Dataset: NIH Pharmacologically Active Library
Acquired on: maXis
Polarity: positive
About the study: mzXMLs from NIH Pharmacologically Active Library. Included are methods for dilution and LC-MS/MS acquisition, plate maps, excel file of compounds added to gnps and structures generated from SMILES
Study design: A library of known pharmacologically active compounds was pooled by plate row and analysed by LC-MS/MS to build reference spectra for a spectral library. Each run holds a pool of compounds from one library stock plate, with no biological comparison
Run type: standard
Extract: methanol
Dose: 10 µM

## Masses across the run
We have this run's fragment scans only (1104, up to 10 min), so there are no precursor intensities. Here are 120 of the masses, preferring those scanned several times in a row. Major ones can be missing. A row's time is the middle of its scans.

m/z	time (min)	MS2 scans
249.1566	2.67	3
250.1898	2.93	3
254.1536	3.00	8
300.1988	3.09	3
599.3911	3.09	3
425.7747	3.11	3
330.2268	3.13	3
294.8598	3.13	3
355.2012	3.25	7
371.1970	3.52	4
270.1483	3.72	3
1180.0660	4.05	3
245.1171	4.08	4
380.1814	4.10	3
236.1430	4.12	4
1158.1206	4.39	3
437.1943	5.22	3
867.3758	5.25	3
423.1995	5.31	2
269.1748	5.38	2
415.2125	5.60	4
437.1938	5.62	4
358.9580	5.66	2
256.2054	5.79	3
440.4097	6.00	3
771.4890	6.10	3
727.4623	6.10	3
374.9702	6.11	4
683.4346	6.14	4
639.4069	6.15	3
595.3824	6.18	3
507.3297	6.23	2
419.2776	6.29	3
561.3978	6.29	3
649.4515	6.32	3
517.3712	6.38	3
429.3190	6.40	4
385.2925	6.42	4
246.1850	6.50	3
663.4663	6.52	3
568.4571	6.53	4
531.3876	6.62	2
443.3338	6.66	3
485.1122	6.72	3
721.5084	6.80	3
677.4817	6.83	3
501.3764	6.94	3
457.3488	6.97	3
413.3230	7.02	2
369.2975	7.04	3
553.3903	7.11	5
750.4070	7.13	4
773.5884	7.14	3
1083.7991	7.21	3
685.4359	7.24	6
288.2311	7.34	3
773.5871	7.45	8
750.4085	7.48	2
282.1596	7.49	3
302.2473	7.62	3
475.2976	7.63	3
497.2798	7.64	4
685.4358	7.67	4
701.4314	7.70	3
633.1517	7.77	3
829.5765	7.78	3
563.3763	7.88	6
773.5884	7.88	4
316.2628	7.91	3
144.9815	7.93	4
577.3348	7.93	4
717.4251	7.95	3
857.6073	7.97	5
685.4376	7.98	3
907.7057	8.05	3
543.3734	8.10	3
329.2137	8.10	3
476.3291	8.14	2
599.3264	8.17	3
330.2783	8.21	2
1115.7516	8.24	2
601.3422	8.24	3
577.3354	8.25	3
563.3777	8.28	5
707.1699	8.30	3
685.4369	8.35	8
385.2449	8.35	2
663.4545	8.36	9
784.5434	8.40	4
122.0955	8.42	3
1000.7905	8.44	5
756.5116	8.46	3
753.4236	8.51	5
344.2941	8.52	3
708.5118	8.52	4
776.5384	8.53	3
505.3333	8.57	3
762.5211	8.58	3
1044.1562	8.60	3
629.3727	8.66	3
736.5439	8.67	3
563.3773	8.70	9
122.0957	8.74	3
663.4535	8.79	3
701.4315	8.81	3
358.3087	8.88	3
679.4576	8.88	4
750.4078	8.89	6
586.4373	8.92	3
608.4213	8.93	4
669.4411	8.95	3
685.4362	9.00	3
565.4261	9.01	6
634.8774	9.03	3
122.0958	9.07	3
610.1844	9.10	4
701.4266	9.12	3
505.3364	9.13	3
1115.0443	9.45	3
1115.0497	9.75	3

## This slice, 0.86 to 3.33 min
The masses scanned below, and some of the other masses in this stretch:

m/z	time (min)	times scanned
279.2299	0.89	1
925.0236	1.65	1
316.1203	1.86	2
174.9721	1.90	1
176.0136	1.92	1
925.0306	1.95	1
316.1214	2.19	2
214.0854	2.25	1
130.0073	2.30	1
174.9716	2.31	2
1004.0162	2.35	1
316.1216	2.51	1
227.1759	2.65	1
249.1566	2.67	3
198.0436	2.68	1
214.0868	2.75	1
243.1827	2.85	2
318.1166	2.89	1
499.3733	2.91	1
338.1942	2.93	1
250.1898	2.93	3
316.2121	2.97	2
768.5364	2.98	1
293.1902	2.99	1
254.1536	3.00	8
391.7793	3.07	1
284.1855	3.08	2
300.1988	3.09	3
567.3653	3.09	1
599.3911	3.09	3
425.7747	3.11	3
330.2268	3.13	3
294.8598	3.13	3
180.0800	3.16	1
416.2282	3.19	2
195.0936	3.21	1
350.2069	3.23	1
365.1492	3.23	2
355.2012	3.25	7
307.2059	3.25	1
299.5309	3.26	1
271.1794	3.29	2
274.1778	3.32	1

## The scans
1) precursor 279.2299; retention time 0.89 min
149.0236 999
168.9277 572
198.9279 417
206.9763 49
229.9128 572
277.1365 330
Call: Tentative composition C16H32NaO2+. Some main peaks are unassigned, so the spectrum may be mixed.

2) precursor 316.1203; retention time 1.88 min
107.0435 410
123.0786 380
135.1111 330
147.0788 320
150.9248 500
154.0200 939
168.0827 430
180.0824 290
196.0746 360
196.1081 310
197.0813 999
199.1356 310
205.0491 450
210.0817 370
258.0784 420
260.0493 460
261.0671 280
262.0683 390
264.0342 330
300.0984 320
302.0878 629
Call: Tentative composition C17H19ClN3O+. This scan alone may not settle the call. Some main peaks are unassigned, so the spectrum may be mixed.

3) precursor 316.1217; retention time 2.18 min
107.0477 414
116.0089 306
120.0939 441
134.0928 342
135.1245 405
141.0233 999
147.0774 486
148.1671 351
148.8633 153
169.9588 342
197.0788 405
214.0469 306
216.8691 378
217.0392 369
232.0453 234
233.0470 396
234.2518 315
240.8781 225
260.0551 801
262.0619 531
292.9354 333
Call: Composition C17H19ClN3O+; not identified further. This scan alone may not settle the call. Some main peaks are unassigned, so the spectrum may be mixed.

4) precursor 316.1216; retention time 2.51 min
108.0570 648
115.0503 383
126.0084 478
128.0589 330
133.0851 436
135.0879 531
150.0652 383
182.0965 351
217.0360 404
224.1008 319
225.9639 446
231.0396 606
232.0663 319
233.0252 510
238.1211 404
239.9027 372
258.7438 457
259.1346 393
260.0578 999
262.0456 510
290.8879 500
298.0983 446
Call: [M+H]+ of C17H18ClN3O, probably Bumetrizole, Cc1cc(-n2nc3ccc(Cl)cc3n2)c(O)c(C(C)(C)C)c1. Some main peaks are unassigned, so the spectrum may be mixed.

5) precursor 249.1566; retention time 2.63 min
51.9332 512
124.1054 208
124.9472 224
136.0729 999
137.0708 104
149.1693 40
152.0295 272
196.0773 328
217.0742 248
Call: Composition C12H22N2NaO2+; not identified further. This scan alone may not settle the call. Some main peaks are unassigned, so the spectrum may be mixed.

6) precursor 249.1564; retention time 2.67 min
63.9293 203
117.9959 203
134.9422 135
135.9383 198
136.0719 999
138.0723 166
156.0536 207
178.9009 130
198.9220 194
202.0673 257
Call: Composition C12H22N2NaO2+; not identified further. This scan alone may not settle the call. Some main peaks are unassigned, so the spectrum may be mixed.

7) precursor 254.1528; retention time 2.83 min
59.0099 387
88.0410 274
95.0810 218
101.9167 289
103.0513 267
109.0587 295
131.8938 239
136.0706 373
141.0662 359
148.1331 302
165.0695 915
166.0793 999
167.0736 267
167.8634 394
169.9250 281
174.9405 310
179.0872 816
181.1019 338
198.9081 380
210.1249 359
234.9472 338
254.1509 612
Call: Composition C17H20NO+; not identified further. Some main peaks are unassigned, so the spectrum may be mixed.

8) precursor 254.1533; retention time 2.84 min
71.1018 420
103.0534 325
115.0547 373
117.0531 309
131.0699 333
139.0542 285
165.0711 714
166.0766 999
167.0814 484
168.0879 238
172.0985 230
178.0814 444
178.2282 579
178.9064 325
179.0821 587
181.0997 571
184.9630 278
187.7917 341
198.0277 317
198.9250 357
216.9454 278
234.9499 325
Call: Composition C17H20NO+; not identified further. Some main peaks are unassigned, so the spectrum may be mixed.

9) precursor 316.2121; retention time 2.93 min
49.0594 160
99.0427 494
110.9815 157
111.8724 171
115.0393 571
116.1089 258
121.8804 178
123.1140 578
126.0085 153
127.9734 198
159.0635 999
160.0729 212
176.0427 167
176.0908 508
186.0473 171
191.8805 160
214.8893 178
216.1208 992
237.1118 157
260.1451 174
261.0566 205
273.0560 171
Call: Tentative composition C16H30NO5+. Some main peaks are unassigned, so the spectrum may be mixed.

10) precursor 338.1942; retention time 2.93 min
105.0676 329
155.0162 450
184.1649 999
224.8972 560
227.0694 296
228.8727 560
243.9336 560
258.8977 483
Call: Tentative composition C16H29NNaO5+. Another ion of the same compound would help confirm this. Some main peaks are unassigned, so the spectrum may be mixed.

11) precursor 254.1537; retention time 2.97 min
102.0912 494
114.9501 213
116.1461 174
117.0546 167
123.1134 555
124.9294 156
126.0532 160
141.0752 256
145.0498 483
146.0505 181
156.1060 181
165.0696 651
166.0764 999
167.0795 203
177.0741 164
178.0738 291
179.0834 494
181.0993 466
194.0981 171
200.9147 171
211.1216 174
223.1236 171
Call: [M+H]+ of C17H19NO; best candidate, uncertain: nefopam, CN1CCOC(c2ccccc2)c2ccccc2C1. Some main peaks are unassigned, so the spectrum may be mixed.

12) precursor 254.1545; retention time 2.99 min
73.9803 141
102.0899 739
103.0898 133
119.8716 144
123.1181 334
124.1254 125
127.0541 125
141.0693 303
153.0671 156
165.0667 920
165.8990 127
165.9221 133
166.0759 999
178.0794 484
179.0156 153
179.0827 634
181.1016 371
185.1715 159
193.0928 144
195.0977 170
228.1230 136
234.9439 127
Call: [M+H]+ of C17H19NO; best candidate, uncertain: nefopam, CN1CCOC(c2ccccc2)c2ccccc2C1. Some main peaks are unassigned, so the spectrum may be mixed.

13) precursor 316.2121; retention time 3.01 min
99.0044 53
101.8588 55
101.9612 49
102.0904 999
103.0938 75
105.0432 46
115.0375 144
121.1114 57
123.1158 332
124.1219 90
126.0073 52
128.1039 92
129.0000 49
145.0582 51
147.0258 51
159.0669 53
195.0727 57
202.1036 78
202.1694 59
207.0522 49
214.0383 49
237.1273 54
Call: Tentative composition C16H30NO5+. This scan alone may not settle the call.
Candidates, with the chance of each:
  COC(=O)CCC(=O)OCCN1C(C)(C)CC(O)CC1(C)C as [M+H]+ (0.10)
  CCC=CC[N+](C)(CCOC)CCOC(=O)CCC(=O)OC as [M]+ (0.05)
  COC(=O)CCC(=O)OCCN1C(C)(C)CCC(O)C1(C)C as [M+H]+ (0.03)
  other (0.82)
Peak assignments:
  102.0904: C5H12NO+
  115.0375: C5H7O3+
  123.1158: C9H15+

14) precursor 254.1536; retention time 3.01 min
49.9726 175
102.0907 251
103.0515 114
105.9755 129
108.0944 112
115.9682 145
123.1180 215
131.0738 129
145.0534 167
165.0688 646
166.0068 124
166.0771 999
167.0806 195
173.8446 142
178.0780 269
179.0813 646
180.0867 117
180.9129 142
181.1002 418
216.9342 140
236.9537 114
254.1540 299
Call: [M+H]+ of C17H19NO; best candidate, uncertain: nefopam, CN1CCOC(c2ccccc2)c2ccccc2C1.
Candidates for C17H19NO [M+H]+, with the chance of each:
  nefopam, CN1CCOC(c2ccccc2)c2ccccc2C1 (0.61)
  other (0.39)
Peak assignments:
  102.0907: C5H12NO+
  123.1180: C9H15+
  165.0688: C13H9+ (C4H11NO lost)
  181.1002: C14H13+ (C3H7NO lost)
  254.1540: C17H20NO+ precursor

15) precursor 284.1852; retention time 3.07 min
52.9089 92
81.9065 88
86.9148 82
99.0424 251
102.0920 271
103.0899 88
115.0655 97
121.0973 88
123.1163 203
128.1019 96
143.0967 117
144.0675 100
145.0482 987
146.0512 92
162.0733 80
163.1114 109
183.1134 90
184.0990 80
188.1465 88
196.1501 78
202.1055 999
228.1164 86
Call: Tentative composition C15H26NO4+.
Peak assignments:
  99.0424: C5H7O2+
  102.0920: C5H12NO+
  123.1163: C9H15+
  145.0482: C6H9O4+
  163.1114: C11H15O+
  202.1055: C9H16NO4+ (C6H10 lost)

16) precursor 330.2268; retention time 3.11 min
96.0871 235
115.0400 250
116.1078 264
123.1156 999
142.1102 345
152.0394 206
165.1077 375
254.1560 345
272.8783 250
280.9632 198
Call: Composition C17H32NO5+; not identified further. This scan alone may not settle the call. Some main peaks are unassigned, so the spectrum may be mixed.

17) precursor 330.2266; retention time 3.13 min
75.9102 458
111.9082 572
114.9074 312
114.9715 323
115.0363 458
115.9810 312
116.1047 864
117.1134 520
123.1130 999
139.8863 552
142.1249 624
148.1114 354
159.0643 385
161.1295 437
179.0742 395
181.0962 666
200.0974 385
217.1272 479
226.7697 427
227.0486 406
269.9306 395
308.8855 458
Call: Composition C17H32NO5+; not identified further. This scan alone may not settle the call. Some main peaks are unassigned, so the spectrum may be mixed.

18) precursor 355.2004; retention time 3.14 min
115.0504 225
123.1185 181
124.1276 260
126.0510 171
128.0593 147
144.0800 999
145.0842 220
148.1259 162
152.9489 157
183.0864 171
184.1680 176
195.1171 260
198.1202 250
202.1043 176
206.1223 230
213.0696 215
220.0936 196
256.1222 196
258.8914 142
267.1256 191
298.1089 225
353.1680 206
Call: Composition C21H27N2O3+; not identified further. This scan alone may not settle the call.
Peak assignments:
  115.0504: C4H7N2O2+
  144.0800: C10H10N+
  184.1680: C11H22NO+
  195.1171: C15H15+
  220.0936: C12H14NO3+

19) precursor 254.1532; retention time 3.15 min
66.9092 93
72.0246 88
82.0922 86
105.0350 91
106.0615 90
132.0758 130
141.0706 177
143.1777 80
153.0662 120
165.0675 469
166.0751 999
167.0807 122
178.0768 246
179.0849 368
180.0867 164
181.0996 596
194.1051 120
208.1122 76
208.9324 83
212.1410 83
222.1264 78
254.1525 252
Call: Composition C17H20NO+; not identified further.
Peak assignments:
  105.0350: C7H5O+
  141.0706: C11H9+
  165.0675: C13H9+ (C4H11NO lost)
  179.0849: C14H11+ (C3H9NO lost)
  181.0996: C14H13+ (C3H7NO lost)
  208.1122: C15H14N+ (C2H6O lost)
  212.1410: C15H18N+ (C2H2O lost)
  222.1264: C16H16N+ (CH4O lost)
  254.1525: C17H20NO+ precursor

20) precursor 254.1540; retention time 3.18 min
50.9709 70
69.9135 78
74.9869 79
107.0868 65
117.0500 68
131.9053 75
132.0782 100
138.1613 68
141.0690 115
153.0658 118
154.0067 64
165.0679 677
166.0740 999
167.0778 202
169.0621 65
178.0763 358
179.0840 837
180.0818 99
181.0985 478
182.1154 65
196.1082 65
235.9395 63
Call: Composition C17H20NO+; not identified further.
Peak assignments:
  107.0868: C8H11+
  141.0690: C11H9+
  165.0679: C13H9+ (C4H11NO lost)
  179.0840: C14H11+ (C3H9NO lost)
  181.0985: C14H13+ (C3H7NO lost)

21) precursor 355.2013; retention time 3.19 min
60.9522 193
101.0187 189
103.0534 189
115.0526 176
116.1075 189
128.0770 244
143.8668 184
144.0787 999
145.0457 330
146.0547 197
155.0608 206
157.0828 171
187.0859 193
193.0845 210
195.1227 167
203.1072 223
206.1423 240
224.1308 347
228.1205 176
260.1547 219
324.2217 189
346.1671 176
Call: Tentative composition C21H27N2O3+.

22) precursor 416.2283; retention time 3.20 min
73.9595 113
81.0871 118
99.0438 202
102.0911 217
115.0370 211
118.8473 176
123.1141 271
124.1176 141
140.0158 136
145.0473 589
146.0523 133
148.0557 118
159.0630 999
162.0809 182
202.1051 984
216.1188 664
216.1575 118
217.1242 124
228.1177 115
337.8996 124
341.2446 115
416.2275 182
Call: Ion C20H34NO8+, likely [M+H]+ of C20H33NO8; structure open. This scan alone may not settle the call.
Candidates for C20H33NO8 [M+H]+, with the chance of each:
  COC(=O)CCC(=O)OCCN1C(C)(C)CC(OC(=O)CCC(=O)O)CC1(C)C (in silico) (0.16)
  other (0.84)
Peak assignments:
  99.0438: C5H7O2+
  102.0911: C5H12NO+
  115.0370: C5H7O3+
  145.0473: C6H9O4+
  159.0630: C7H11O4+
  202.1051: C9H16NO4+
  216.1575: C11H22NO3+
  416.2275: C20H34NO8+ precursor

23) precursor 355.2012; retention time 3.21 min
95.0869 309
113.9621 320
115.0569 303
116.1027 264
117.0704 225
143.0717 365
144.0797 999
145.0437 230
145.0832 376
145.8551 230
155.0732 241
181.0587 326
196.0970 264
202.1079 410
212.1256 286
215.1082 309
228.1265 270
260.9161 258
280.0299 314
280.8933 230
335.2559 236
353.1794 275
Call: Tentative composition C21H27N2O3+. Some main peaks are unassigned, so the spectrum may be mixed.

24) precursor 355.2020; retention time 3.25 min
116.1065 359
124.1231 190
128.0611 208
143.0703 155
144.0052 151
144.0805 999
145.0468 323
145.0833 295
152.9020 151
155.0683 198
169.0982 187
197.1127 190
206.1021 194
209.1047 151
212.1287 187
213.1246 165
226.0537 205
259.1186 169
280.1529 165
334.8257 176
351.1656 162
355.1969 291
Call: Tentative composition C21H27N2O3+.
Peak assignments:
  116.1065: C6H14NO+
  143.0703: C7H11O3+
  144.0805: C10H10N+
  155.0683: C8H11O3+
  169.0982: C8H13N2O2+
  212.1287: C11H18NO3+
  355.1969: C21H27N2O3+ precursor

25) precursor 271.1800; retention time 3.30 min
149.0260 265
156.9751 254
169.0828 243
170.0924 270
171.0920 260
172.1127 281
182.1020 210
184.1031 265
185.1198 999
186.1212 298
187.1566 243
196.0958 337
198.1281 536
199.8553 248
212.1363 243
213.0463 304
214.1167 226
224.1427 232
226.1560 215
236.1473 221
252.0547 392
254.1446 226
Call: Tentative composition C17H23N2O+. This scan alone may not settle the call. Some main peaks are unassigned, so the spectrum may be mixed.

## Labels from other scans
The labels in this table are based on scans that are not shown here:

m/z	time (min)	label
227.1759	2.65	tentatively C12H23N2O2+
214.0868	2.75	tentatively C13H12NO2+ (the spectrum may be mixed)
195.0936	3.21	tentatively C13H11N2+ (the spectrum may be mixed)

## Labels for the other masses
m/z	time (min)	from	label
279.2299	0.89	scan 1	tentatively C16H32NaO2+ (the spectrum may be mixed)
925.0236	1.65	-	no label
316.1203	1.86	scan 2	tentatively C17H19ClN3O+ (the spectrum may be mixed)
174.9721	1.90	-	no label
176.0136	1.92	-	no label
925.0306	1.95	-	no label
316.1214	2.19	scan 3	probably C17H19ClN3O+ (the spectrum may be mixed)
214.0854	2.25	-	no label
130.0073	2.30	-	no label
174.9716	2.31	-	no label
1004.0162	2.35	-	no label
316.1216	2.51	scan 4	likely Bumetrizole, C17H18ClN3O [M+H]+ (the spectrum may be mixed), usually a lab contaminant
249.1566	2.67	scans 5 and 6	probably C12H22N2NaO2+ (the spectrum may be mixed)
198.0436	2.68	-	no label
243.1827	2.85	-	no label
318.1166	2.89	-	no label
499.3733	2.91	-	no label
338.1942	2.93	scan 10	tentatively C16H29NNaO5+ (the spectrum may be mixed)
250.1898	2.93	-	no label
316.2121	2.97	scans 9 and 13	tentatively C16H30NO5+ (the spectrum may be mixed)
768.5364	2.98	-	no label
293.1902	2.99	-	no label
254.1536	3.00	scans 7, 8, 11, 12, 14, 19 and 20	tentatively nefopam, C17H19NO [M+H]+ (the spectrum may be mixed)
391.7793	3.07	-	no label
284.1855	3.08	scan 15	tentatively C15H26NO4+
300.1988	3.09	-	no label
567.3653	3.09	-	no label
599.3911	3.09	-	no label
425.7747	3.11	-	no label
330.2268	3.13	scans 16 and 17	probably C17H32NO5+ (the spectrum may be mixed)
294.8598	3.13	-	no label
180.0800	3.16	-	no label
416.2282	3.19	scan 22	probably C20H33NO8 [M+H]+
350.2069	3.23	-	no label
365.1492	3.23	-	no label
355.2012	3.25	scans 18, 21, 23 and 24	probably C21H27N2O3+
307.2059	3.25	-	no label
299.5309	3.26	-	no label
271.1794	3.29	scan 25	tentatively C17H23N2O+ (the spectrum may be mixed)
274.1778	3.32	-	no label